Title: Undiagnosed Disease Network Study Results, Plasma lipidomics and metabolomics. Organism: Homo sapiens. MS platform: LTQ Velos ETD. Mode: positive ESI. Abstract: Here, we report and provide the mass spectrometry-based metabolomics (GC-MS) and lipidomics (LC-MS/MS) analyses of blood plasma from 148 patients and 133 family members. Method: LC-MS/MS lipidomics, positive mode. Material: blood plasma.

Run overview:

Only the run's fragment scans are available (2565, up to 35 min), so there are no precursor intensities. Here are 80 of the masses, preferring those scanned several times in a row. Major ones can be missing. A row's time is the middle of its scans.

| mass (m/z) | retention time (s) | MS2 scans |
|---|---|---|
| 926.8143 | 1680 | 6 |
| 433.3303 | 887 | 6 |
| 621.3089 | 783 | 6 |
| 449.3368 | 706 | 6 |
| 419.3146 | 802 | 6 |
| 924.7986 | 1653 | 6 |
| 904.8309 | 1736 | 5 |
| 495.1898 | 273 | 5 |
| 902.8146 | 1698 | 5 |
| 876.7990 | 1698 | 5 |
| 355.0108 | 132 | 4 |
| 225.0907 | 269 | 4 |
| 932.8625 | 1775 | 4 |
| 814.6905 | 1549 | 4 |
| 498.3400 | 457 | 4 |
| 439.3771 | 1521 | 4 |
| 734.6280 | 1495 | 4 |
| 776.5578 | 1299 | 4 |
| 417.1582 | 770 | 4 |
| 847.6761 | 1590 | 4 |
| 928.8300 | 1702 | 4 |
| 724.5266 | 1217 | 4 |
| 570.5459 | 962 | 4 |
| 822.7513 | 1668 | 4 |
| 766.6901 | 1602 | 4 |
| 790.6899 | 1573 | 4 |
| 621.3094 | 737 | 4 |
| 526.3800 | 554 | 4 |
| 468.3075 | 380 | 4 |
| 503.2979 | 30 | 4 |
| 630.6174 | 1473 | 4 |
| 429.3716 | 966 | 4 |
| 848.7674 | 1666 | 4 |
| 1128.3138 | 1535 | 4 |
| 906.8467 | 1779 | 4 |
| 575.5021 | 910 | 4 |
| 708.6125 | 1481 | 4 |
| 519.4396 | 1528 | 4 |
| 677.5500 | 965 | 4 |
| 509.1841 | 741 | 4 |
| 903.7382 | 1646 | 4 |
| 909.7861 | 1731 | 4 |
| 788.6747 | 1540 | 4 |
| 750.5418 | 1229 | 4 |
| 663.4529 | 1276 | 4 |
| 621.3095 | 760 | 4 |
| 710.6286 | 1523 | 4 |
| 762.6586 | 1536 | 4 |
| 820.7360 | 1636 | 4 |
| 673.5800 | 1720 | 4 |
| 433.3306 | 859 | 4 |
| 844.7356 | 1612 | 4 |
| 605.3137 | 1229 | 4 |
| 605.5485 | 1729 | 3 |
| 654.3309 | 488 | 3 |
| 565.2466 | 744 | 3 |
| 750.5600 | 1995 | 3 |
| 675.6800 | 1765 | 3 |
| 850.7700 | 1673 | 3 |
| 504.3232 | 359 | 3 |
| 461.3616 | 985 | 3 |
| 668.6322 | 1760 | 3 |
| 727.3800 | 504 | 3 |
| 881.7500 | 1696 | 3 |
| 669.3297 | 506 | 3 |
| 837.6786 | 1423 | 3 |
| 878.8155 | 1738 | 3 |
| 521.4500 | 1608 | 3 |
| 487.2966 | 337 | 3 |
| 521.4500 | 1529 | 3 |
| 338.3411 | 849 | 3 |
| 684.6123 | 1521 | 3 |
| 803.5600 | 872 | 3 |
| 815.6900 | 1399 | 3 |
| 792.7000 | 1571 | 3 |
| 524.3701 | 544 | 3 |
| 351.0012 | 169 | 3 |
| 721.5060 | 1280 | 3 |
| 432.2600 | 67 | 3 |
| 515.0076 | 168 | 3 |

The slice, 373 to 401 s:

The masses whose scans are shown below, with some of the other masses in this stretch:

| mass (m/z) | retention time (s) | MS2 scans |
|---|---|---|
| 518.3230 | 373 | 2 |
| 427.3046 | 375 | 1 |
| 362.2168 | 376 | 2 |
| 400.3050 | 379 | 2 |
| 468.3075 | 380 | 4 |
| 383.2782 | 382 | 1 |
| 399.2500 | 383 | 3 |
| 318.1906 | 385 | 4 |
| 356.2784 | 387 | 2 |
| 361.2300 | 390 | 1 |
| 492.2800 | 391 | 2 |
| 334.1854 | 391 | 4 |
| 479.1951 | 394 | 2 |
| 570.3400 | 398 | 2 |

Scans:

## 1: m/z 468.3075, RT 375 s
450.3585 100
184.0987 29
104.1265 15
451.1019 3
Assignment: Ion formula C22H47NO7P+; adduct and structure open. A better scan would help confirm this. Some main peaks are unassigned, so the spectrum may be mixed.

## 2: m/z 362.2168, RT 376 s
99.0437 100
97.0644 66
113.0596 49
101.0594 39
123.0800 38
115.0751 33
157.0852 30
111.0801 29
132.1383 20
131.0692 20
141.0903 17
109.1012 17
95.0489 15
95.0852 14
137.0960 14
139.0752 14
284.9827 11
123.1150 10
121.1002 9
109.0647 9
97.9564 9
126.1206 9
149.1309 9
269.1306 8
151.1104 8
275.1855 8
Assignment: C17H32NO7+; most likely C17H28O7 as [M+NH4]+. No structure assigned.
Peaks:
- m/z 95.0489 C6H7O+
- m/z 95.0852 C7H11+
- m/z 97.0644 C6H9O+
- m/z 99.0437 C5H7O2+
- m/z 101.0594 C5H9O2+
- m/z 109.0647 C7H9O+
- m/z 109.1012 C8H13+
- m/z 111.0801 C7H11O+
- m/z 113.0596 C6H9O2+
- m/z 115.0751 C6H11O2+
- m/z 121.1002 C9H13+
- m/z 123.0800 C8H11O+
- m/z 131.0692 C6H11O3+
- m/z 137.0960 C9H13O+
- m/z 139.0752 C8H11O2+
- m/z 141.0903 C8H13O2+
- m/z 157.0852 C8H13O3+
- m/z 275.1855 C14H27O5+

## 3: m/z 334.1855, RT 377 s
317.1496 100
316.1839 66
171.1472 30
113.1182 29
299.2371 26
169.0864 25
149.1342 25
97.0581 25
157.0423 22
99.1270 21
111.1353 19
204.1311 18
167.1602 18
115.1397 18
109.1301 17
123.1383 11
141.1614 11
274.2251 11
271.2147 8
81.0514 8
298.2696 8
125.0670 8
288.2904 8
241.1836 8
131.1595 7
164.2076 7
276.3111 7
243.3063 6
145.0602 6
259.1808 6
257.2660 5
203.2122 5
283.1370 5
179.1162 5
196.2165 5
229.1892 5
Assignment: Ion formula C15H28NO7+; adduct and structure open. A better scan would help confirm this. Some main peaks are unassigned, so the spectrum may be mixed.

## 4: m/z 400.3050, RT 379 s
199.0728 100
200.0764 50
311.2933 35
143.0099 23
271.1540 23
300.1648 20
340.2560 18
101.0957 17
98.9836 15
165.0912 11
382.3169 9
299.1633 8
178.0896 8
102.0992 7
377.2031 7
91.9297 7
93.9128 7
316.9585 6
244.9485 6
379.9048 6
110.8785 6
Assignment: Best ion formula, uncertain: C22H42NO5+. A better scan would help confirm this.

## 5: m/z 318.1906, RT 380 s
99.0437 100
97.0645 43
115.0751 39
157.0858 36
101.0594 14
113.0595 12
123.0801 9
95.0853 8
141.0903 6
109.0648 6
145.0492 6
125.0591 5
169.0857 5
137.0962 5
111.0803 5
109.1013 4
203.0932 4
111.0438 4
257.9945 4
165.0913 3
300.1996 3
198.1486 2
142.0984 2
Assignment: C15H28NO6+; most likely C15H24O6 as [M+NH4]+. No structure assigned.
Peaks:
- m/z 95.0853 C7H11+
- m/z 97.0645 C6H9O+
- m/z 99.0437 C5H7O2+
- m/z 101.0594 C5H9O2+
- m/z 109.0648 C7H9O+
- m/z 109.1013 C8H13+
- m/z 111.0438 C6H7O2+
- m/z 111.0803 C7H11O+
- m/z 113.0595 C6H9O2+
- m/z 115.0751 C6H11O2+
- m/z 123.0801 C8H11O+
- m/z 125.0591 C7H9O2+
- m/z 137.0962 C9H13O+
- m/z 141.0903 C8H13O2+
- m/z 145.0492 C6H9O4+
- m/z 157.0858 C8H13O3+
- m/z 169.0857 C9H13O3+
Structure candidates for C15H24O6 [M+NH4]+, most likely first:
- CC=COC1C(C2COC(C)(C)O2)OC2OC(C)(C)OC21, p=0.11
- something else, p=0.89

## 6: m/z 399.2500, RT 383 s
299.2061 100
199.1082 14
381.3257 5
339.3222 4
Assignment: Ion formula C18H40O7P+; adduct and structure open. A better scan would help confirm this.

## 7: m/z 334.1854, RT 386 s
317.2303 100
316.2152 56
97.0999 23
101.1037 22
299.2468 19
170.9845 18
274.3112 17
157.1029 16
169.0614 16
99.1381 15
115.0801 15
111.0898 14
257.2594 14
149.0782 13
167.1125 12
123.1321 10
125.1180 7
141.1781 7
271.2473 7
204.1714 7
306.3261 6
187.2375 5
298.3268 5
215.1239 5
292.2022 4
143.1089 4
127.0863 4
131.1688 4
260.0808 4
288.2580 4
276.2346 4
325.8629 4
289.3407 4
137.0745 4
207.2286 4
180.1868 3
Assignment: Ion formula C15H28NO7+; adduct and structure open. A better scan would help confirm this. Some main peaks are unassigned, so the spectrum may be mixed.

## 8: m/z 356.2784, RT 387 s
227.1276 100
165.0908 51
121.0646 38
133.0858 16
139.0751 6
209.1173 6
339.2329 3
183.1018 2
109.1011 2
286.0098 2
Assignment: Tentatively CC(C)(C)CC(C)(C)c1ccc(OCCOCCOCCO)cc1 (C20H34O4, [M+NH4]+). Likely class: Benzene and substituted derivatives.
Peaks:
- m/z 121.0646 C8H9O+
- m/z 139.0751 C8H11O2+
- m/z 165.0908 C10H13O2+
- m/z 227.1276 C12H19O4+
Structure candidates for C20H34O4 [M+NH4]+, most likely first:
- CC(C)(C)CC(C)(C)c1ccc(OCCOCCOCCO)cc1, p=0.65
- CCCCCC(C)(C)c1ccc(OCCOCCOCCO)cc1, p=0.06
- something else, p=0.29

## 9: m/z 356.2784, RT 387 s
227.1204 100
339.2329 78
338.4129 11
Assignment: Best ion formula, uncertain: C20H38NO4+. A better scan would help confirm this. Some main peaks are unassigned, so the spectrum may be mixed.

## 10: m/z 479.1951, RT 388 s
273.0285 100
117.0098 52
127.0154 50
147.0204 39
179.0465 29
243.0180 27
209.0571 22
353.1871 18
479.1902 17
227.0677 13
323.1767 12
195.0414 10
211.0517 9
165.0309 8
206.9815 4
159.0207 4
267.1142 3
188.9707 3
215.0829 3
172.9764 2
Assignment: C21H37O8P2+; most likely C21H36O8P2 as [M+H]+. No structure assigned.
Peaks:
- m/z 127.0154 C2H8O4P+
- m/z 147.0204 C5H8O3P+
- m/z 165.0309 C5H10O4P+
- m/z 179.0465 C6H12O4P+
- m/z 195.0414 C6H12O5P+
- m/z 206.9815 C2H9O7P2+
- m/z 209.0571 C7H14O5P+
- m/z 211.0517 C10H12O3P+
- m/z 243.0180 C6H13O6P2+
- m/z 273.0285 C7H15O7P2+
- m/z 323.1767 C18H28O3P+
- m/z 353.1871 C19H30O4P+
- m/z 479.1902 C21H37O8P2+ precursor
Structure candidates for C21H36O8P2 [M+H]+, most likely first:
- COP(=O)(OC)OCC1(CO)COP(Oc2ccc(C(C)(C)C)cc2C(C)(C)C)OC1 (in silico), p=0.13
- something else, p=0.87

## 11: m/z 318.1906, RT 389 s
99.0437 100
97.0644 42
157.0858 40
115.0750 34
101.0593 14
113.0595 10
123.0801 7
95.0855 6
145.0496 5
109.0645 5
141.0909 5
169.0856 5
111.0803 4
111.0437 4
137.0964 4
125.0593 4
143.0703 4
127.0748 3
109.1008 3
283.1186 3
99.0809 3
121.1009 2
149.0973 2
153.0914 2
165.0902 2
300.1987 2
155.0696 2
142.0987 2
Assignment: C15H28NO6+; most likely C15H24O6 as [M+NH4]+. No structure assigned.
Peaks:
- m/z 95.0855 C7H11+
- m/z 97.0644 C6H9O+
- m/z 99.0437 C5H7O2+
- m/z 101.0593 C5H9O2+
- m/z 109.0645 C7H9O+
- m/z 111.0803 C7H11O+
- m/z 113.0595 C6H9O2+
- m/z 115.0750 C6H11O2+
- m/z 123.0801 C8H11O+
- m/z 141.0909 C8H13O2+
- m/z 145.0496 C6H9O4+
- m/z 157.0858 C8H13O3+
- m/z 169.0856 C9H13O3+
Structure candidates for C15H24O6 [M+NH4]+, most likely first:
- CC=COC1C(C2COC(C)(C)O2)OC2OC(C)(C)OC21, p=0.11
- something else, p=0.89

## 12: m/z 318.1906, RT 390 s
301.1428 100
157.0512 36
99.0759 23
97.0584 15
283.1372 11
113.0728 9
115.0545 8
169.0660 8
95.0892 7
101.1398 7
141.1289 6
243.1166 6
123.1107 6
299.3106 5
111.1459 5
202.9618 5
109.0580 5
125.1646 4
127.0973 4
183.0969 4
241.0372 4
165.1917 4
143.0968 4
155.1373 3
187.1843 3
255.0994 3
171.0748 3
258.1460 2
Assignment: Ion formula C15H28NO6+; adduct and structure open. A better scan would help confirm this. Some main peaks are unassigned, so the spectrum may be mixed.

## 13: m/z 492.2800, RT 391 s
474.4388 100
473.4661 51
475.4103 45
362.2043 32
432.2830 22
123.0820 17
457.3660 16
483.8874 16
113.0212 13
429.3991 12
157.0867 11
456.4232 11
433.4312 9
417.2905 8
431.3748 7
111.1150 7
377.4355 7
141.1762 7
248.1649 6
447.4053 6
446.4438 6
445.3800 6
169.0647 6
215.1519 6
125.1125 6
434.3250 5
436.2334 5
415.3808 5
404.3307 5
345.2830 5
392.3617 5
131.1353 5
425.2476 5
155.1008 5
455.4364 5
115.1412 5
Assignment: Ion formula C23H42NO10+; adduct and structure open. A better scan would help confirm this.

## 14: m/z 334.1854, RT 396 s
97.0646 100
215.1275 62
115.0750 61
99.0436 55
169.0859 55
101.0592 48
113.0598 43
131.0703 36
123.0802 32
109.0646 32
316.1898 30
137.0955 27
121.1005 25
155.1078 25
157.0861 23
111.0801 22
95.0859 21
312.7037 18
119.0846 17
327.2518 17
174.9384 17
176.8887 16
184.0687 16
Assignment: C15H28NO7+; most likely C15H24O7 as [M+NH4]+. No structure assigned. A better scan would help confirm this.
Peaks:
- m/z 95.0859 C7H11+
- m/z 97.0646 C6H9O+
- m/z 99.0436 C5H7O2+
- m/z 101.0592 C5H9O2+
- m/z 109.0646 C7H9O+
- m/z 111.0801 C7H11O+
- m/z 113.0598 C6H9O2+
- m/z 115.0750 C6H11O2+
- m/z 119.0846 C9H11+
- m/z 121.1005 C9H13+
- m/z 123.0802 C8H11O+
- m/z 131.0703 C6H11O3+
- m/z 137.0955 C9H13O+
- m/z 157.0861 C8H13O3+
- m/z 169.0859 C9H13O3+
- m/z 215.1275 C11H19O4+

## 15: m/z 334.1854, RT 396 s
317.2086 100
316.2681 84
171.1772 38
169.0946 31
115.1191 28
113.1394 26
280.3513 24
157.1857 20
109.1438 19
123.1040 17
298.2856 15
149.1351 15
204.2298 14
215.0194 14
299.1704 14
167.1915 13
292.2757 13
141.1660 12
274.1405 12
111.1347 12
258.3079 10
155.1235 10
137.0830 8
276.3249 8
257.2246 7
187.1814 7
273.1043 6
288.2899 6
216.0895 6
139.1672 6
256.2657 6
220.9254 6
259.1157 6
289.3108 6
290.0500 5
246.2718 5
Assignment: Ion formula C15H28NO7+; adduct and structure open. A better scan would help confirm this. Some main peaks are unassigned, so the spectrum may be mixed.

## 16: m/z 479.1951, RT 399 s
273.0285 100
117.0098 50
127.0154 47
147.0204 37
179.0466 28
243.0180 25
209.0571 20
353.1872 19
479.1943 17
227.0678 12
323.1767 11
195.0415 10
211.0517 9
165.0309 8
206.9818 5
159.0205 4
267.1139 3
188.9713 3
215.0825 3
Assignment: C21H37O8P2+; most likely C21H36O8P2 as [M+H]+. No structure assigned.
Peaks:
- m/z 127.0154 C2H8O4P+
- m/z 147.0204 C5H8O3P+
- m/z 159.0205 C6H8O3P+
- m/z 165.0309 C5H10O4P+
- m/z 179.0466 C6H12O4P+
- m/z 195.0415 C6H12O5P+
- m/z 206.9818 C2H9O7P2+
- m/z 209.0571 C7H14O5P+
- m/z 211.0517 C10H12O3P+
- m/z 243.0180 C6H13O6P2+
- m/z 273.0285 C7H15O7P2+
- m/z 323.1767 C18H28O3P+
- m/z 353.1872 C19H30O4P+
- m/z 479.1943 C21H37O8P2+ precursor
Structure candidates for C21H36O8P2 [M+H]+, most likely first:
- COP(=O)(OC)OCC1(CO)COP(Oc2ccc(C(C)(C)C)cc2C(C)(C)C)OC1 (in silico), p=0.13
- something else, p=0.87

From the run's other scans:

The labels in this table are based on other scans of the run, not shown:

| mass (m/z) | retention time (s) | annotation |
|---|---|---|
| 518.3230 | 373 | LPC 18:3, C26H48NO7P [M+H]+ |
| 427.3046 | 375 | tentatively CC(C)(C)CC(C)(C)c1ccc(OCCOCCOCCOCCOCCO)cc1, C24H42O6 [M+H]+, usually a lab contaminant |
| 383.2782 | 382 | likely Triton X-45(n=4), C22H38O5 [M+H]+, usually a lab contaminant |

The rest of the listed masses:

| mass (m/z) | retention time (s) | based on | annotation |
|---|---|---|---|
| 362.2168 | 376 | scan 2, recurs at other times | probably C17H28O7 [M+NH4]+ (perhaps background, or a peak's tail) |
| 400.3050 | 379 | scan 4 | tentatively C22H42NO5+ |
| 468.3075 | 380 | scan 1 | probably C22H47NO7P+ (the spectrum may be mixed) |
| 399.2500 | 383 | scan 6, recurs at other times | probably C18H40O7P+ (perhaps background, or a peak's tail) |
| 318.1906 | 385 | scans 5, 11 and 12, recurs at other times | probably C15H24O6 [M+NH4]+ (perhaps background, or a peak's tail) |
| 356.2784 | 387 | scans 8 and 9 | tentatively CC(C)(C)CC(C)(C)c1ccc(OCCOCCOCCO)cc1, C20H34O4 [M+NH4]+, usually a lab contaminant |
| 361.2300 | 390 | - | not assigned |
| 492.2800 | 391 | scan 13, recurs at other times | probably C23H42NO10+ (perhaps background, or a peak's tail) |
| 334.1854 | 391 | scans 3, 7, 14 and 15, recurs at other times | probably C15H24O7 [M+NH4]+ (perhaps background, or a peak's tail) |
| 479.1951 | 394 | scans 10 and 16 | probably C21H36O8P2 [M+H]+ |
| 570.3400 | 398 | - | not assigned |